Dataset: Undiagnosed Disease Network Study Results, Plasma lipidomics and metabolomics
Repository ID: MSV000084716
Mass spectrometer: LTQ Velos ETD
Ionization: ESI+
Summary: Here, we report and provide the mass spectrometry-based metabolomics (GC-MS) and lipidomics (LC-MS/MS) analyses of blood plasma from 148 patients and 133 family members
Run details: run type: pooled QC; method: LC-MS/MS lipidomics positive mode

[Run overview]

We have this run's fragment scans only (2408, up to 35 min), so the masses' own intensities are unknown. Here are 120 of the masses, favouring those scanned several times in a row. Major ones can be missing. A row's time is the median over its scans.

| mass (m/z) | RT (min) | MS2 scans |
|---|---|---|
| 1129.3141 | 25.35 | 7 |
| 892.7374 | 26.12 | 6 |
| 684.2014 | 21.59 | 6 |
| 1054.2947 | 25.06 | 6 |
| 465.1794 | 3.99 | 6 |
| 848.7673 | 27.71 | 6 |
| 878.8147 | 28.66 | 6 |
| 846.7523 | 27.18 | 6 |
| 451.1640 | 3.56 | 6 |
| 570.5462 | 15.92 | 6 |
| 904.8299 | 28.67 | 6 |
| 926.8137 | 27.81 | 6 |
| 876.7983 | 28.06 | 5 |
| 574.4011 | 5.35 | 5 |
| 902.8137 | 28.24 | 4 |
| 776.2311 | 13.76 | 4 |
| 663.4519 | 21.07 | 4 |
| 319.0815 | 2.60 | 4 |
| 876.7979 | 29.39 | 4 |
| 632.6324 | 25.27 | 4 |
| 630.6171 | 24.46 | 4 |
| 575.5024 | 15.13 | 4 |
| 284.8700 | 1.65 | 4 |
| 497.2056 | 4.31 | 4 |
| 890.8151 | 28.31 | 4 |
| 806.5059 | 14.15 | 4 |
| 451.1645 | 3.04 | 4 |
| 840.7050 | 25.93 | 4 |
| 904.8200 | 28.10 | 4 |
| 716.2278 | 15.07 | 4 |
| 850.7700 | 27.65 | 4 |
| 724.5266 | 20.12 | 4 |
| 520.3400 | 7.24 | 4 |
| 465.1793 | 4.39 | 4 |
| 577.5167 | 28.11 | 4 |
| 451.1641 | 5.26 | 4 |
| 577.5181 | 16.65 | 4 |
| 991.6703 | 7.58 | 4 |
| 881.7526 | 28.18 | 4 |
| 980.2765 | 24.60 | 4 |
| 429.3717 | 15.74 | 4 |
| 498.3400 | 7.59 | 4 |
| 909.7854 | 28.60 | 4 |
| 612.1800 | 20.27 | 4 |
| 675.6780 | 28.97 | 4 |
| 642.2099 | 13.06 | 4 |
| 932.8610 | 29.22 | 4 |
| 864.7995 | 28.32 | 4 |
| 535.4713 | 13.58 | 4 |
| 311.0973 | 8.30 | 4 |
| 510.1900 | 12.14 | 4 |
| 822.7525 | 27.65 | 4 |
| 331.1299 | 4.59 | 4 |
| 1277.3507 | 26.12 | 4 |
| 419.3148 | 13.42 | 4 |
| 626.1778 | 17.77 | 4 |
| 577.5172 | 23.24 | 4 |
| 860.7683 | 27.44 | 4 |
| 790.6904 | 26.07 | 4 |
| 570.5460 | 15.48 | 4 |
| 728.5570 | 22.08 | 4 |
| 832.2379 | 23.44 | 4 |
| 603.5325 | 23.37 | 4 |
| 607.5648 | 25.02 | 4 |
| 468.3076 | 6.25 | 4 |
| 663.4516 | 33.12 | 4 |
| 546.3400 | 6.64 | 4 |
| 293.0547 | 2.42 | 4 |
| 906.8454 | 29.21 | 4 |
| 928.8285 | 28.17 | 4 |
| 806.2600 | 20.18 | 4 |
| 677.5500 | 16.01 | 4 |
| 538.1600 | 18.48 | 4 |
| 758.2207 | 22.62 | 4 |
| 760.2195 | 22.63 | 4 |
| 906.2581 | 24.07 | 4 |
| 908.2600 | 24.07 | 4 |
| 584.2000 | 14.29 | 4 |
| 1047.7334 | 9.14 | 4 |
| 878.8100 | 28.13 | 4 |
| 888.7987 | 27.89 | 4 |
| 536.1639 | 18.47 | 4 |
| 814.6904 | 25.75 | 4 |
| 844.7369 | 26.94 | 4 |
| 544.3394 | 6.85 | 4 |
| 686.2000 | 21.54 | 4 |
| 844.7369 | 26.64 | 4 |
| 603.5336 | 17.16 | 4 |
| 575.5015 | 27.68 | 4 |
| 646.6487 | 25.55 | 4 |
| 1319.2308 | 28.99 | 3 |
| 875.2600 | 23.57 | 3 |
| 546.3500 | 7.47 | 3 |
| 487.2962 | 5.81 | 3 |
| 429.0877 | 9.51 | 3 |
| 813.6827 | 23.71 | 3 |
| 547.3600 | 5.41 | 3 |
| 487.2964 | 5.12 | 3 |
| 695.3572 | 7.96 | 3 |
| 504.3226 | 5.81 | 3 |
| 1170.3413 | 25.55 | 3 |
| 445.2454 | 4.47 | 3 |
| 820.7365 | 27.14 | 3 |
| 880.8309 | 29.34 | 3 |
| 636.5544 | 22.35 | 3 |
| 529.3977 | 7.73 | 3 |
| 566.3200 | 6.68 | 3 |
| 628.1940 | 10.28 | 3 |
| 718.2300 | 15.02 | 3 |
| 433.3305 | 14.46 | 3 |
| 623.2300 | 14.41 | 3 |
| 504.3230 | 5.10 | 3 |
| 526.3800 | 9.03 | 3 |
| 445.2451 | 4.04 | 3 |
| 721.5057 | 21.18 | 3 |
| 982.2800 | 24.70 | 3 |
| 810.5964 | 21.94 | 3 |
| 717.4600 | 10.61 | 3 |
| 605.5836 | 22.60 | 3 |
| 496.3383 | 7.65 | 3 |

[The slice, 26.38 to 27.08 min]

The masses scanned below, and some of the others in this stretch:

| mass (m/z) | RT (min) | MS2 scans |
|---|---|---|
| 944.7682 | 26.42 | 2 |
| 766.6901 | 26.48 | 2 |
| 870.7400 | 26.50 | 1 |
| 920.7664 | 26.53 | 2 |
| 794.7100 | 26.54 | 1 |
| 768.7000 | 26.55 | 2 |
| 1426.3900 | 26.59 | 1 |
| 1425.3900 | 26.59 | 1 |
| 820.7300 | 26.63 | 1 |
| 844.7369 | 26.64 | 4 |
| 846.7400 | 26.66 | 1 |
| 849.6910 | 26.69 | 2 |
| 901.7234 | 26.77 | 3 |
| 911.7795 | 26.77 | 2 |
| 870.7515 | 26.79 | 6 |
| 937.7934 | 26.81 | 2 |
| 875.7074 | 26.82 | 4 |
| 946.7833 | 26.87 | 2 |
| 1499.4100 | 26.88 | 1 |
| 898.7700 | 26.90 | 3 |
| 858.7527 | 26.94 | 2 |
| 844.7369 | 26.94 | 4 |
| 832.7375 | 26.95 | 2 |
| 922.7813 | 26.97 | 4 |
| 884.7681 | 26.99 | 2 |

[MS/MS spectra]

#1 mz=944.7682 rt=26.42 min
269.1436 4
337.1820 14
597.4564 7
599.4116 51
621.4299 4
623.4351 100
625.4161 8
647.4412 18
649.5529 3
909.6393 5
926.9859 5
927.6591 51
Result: Best ion formula, uncertain: C61H102NO6+. Some main peaks are unassigned, so the spectrum may be mixed.

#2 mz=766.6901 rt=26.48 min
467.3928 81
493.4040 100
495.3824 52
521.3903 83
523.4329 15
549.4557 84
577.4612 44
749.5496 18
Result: Best ion formula, uncertain: C47H92NO6+. Some main peaks are unassigned, so the spectrum may be mixed.

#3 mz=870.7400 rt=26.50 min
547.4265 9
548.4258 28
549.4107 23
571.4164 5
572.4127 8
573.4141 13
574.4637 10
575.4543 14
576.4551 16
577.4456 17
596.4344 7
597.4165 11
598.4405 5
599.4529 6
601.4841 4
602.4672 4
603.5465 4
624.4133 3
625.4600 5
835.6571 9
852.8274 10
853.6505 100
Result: Best ion formula, uncertain: C55H98NO6+. The selected precursor is its M+2 isotope peak.

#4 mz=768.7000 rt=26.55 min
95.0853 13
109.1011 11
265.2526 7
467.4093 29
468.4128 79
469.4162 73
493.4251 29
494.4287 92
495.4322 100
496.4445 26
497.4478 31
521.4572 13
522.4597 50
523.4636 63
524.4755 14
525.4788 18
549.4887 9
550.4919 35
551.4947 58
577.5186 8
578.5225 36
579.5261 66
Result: Best ion formula, uncertain: C47H92NO6+. The selected precursor is its M+2 isotope peak.

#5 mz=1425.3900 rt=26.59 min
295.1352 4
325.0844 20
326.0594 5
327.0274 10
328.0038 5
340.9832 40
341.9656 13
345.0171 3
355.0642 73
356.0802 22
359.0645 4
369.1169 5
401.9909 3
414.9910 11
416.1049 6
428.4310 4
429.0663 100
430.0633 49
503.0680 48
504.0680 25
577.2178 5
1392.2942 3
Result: Reads as siloxane background ion. This scan alone may not settle the call.

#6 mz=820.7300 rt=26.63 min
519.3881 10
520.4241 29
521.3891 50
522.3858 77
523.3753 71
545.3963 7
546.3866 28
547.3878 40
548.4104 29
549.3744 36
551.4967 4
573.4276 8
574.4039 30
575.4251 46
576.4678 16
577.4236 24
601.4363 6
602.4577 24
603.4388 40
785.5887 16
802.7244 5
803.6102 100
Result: Best ion formula, uncertain: C51H96NO6+. The selected precursor is its M+2 isotope peak.

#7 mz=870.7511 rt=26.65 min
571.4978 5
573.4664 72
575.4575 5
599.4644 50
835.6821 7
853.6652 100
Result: Ion formula C55H100NO6+; adduct and structure open. This scan alone may not settle the call. Some main peaks are unassigned, so the spectrum may be mixed.

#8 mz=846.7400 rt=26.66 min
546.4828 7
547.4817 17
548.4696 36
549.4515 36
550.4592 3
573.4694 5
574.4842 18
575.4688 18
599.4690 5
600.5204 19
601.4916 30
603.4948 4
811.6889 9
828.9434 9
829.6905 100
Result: Best ion formula, uncertain: C53H98NO6+. The selected precursor is its M+2 isotope peak.

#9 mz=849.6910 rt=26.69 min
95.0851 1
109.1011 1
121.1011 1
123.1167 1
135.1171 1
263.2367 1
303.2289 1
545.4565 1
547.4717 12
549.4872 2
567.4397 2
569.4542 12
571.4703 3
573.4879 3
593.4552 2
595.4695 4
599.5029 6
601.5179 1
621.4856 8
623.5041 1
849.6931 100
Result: Best ion formula, uncertain: C53H94NaO6+.
Peak assignments: 95.0851: C7H11+ | 109.1011: C8H13+ | 121.1011: C9H13+ | 123.1167: C9H15+ | 135.1171: C10H15+ | 263.2367: C18H31O+ | 303.2289: C18H32NaO2+ | 545.4565: C35H61O4+ | 573.4879: C37H65O4+ | 593.4552: C37H62NaO4+ | 621.4856: C39H66NaO4+ | 623.5041: C41H67O4+ | 849.6931: precursor

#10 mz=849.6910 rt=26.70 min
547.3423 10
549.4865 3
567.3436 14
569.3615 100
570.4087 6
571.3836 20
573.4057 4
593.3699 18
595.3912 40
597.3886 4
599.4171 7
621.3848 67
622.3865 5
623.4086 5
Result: Ion formula C53H94NaO6+; adduct and structure open. This scan alone may not settle the call.

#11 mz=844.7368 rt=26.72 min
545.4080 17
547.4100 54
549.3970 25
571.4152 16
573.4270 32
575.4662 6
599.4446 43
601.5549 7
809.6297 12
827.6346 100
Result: Best ion formula, uncertain: C53H98NO6+. Some main peaks are unassigned, so the spectrum may be mixed.

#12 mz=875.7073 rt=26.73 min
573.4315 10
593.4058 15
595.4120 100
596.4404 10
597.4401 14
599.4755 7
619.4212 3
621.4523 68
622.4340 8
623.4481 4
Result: Ion formula C55H96NaO6+; adduct and structure open. This scan alone may not settle the call.

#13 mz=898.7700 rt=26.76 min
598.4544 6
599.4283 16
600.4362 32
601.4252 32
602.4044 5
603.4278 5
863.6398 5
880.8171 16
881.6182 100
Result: Best ion formula, uncertain: C57H102NO6+. The selected precursor is its M+2 isotope peak.

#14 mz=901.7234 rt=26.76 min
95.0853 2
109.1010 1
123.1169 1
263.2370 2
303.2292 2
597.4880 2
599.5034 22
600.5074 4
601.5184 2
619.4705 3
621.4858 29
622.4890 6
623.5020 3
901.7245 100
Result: Best ion formula, uncertain: C57H98NaO6+.
Peak assignments: 95.0853: C7H11+ | 109.1010: C8H13+ | 263.2370: C18H31O+ | 303.2292: C18H32NaO2+ | 597.4880: C39H65O4+ | 901.7245: precursor

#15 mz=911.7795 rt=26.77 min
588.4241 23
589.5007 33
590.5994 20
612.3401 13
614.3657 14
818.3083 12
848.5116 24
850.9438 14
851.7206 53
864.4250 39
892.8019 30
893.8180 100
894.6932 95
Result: Ion formula C57H103N2O6+; adduct and structure open. This ion alone may not settle the call.

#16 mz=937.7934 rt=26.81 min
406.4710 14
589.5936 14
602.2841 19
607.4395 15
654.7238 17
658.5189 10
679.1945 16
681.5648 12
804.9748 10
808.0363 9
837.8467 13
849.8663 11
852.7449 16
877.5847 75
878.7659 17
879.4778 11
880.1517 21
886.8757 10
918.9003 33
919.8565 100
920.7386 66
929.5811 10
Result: Best ion formula, uncertain: C59H105N2O6+. This ion alone may not settle the call.

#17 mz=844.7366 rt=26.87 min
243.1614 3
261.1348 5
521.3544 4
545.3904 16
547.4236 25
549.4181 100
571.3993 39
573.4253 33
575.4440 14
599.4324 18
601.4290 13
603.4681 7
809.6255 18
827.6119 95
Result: Ion formula C53H98NO6+; adduct and structure open. This scan alone may not settle the call. Some main peaks are unassigned, so the spectrum may be mixed.

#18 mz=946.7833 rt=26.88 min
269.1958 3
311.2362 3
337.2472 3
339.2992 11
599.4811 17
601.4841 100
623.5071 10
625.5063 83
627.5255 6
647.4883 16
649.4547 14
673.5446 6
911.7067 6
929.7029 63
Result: Best ion formula, uncertain: C61H104NO6+. Class: Glycerolipids.
Peak assignments: 599.4811: C42H63O2+ | 601.4841: C38H65O5+ | 625.5063: C40H67NO4+• | 647.4883: C42H65NO4+•

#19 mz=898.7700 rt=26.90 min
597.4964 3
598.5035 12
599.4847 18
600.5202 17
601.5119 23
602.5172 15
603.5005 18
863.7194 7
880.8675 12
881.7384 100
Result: Best ion formula, uncertain: C57H102NO6+. The selected precursor is its M+2 isotope peak.

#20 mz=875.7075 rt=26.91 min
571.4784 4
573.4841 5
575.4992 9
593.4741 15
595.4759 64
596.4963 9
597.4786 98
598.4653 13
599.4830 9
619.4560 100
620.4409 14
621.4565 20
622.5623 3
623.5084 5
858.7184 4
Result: Best ion formula, uncertain: C55H96NaO6+. This scan alone may not settle the call.

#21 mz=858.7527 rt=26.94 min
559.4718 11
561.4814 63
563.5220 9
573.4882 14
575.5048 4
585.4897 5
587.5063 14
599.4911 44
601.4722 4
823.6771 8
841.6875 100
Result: Ion formula C54H100NO6+; adduct and structure open. This scan alone may not settle the call. Some main peaks are unassigned, so the spectrum may be mixed.

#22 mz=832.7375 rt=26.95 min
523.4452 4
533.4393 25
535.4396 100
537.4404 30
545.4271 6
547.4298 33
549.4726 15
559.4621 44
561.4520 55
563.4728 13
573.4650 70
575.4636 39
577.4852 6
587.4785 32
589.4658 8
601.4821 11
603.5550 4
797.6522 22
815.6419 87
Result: Ion formula C52H98NO6+; adduct and structure open. This scan alone may not settle the call.

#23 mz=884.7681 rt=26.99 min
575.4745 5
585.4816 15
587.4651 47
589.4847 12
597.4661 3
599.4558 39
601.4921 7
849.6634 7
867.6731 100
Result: Best ion formula, uncertain: C56H102NO6+. Some main peaks are unassigned, so the spectrum may be mixed.

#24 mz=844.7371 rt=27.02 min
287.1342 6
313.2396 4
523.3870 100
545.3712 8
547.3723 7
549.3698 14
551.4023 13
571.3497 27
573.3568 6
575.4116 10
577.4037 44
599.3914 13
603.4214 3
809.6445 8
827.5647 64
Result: Best ion formula, uncertain: C53H98NO6+. Some main peaks are unassigned, so the spectrum may be mixed.

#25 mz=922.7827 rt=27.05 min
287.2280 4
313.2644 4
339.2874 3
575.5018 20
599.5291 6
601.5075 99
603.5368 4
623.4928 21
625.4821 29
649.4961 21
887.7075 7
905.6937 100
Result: Ion formula C59H104NO6+; adduct and structure open. Class: Glycerolipids. This scan alone may not settle the call.
Peak assignments: 575.5018: C37H67O4+ | 601.5075: C38H67NO4+• | 623.4928: C40H65NO4+• | 625.4821: C40H65O5+

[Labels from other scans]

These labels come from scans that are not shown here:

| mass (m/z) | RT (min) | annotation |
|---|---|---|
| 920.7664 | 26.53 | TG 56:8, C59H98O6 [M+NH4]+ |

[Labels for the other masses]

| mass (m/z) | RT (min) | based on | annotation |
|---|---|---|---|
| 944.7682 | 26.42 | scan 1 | tentatively C61H102NO6+ (the spectrum may be mixed) |
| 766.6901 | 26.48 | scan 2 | tentatively C47H92NO6+ (the spectrum may be mixed) |
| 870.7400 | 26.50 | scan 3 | perhaps an isotope peak of C55H98NO6+ |
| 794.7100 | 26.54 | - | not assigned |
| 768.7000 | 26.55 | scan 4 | perhaps an isotope peak of C47H92NO6+ |
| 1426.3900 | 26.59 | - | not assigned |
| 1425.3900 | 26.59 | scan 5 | probably a siloxane background ion |
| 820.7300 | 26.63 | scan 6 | perhaps an isotope peak of C51H96NO6+ |
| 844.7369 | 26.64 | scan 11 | tentatively C53H98NO6+ (the spectrum may be mixed) |
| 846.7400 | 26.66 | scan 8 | perhaps an isotope peak of C53H98NO6+ |
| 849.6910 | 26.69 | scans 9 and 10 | tentatively C53H94NaO6+ |
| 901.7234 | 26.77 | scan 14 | tentatively C57H98NaO6+ |
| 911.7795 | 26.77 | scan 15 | probably C57H103N2O6+ |
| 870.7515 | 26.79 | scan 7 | probably C55H100NO6+ (the spectrum may be mixed) |
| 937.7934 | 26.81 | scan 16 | tentatively C59H105N2O6+ |
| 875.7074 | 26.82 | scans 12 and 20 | probably C55H96NaO6+ |
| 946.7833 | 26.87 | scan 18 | tentatively C61H104NO6+ |
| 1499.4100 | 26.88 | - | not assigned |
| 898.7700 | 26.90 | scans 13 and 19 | perhaps an isotope peak of C57H102NO6+ |
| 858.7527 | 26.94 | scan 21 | probably C54H100NO6+ (the spectrum may be mixed) |
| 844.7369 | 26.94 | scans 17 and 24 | probably C53H98NO6+ (the spectrum may be mixed) |
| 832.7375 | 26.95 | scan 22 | probably C52H98NO6+ |
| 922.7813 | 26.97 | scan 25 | probably C59H104NO6+ |
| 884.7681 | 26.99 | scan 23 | tentatively C56H102NO6+ (the spectrum may be mixed) |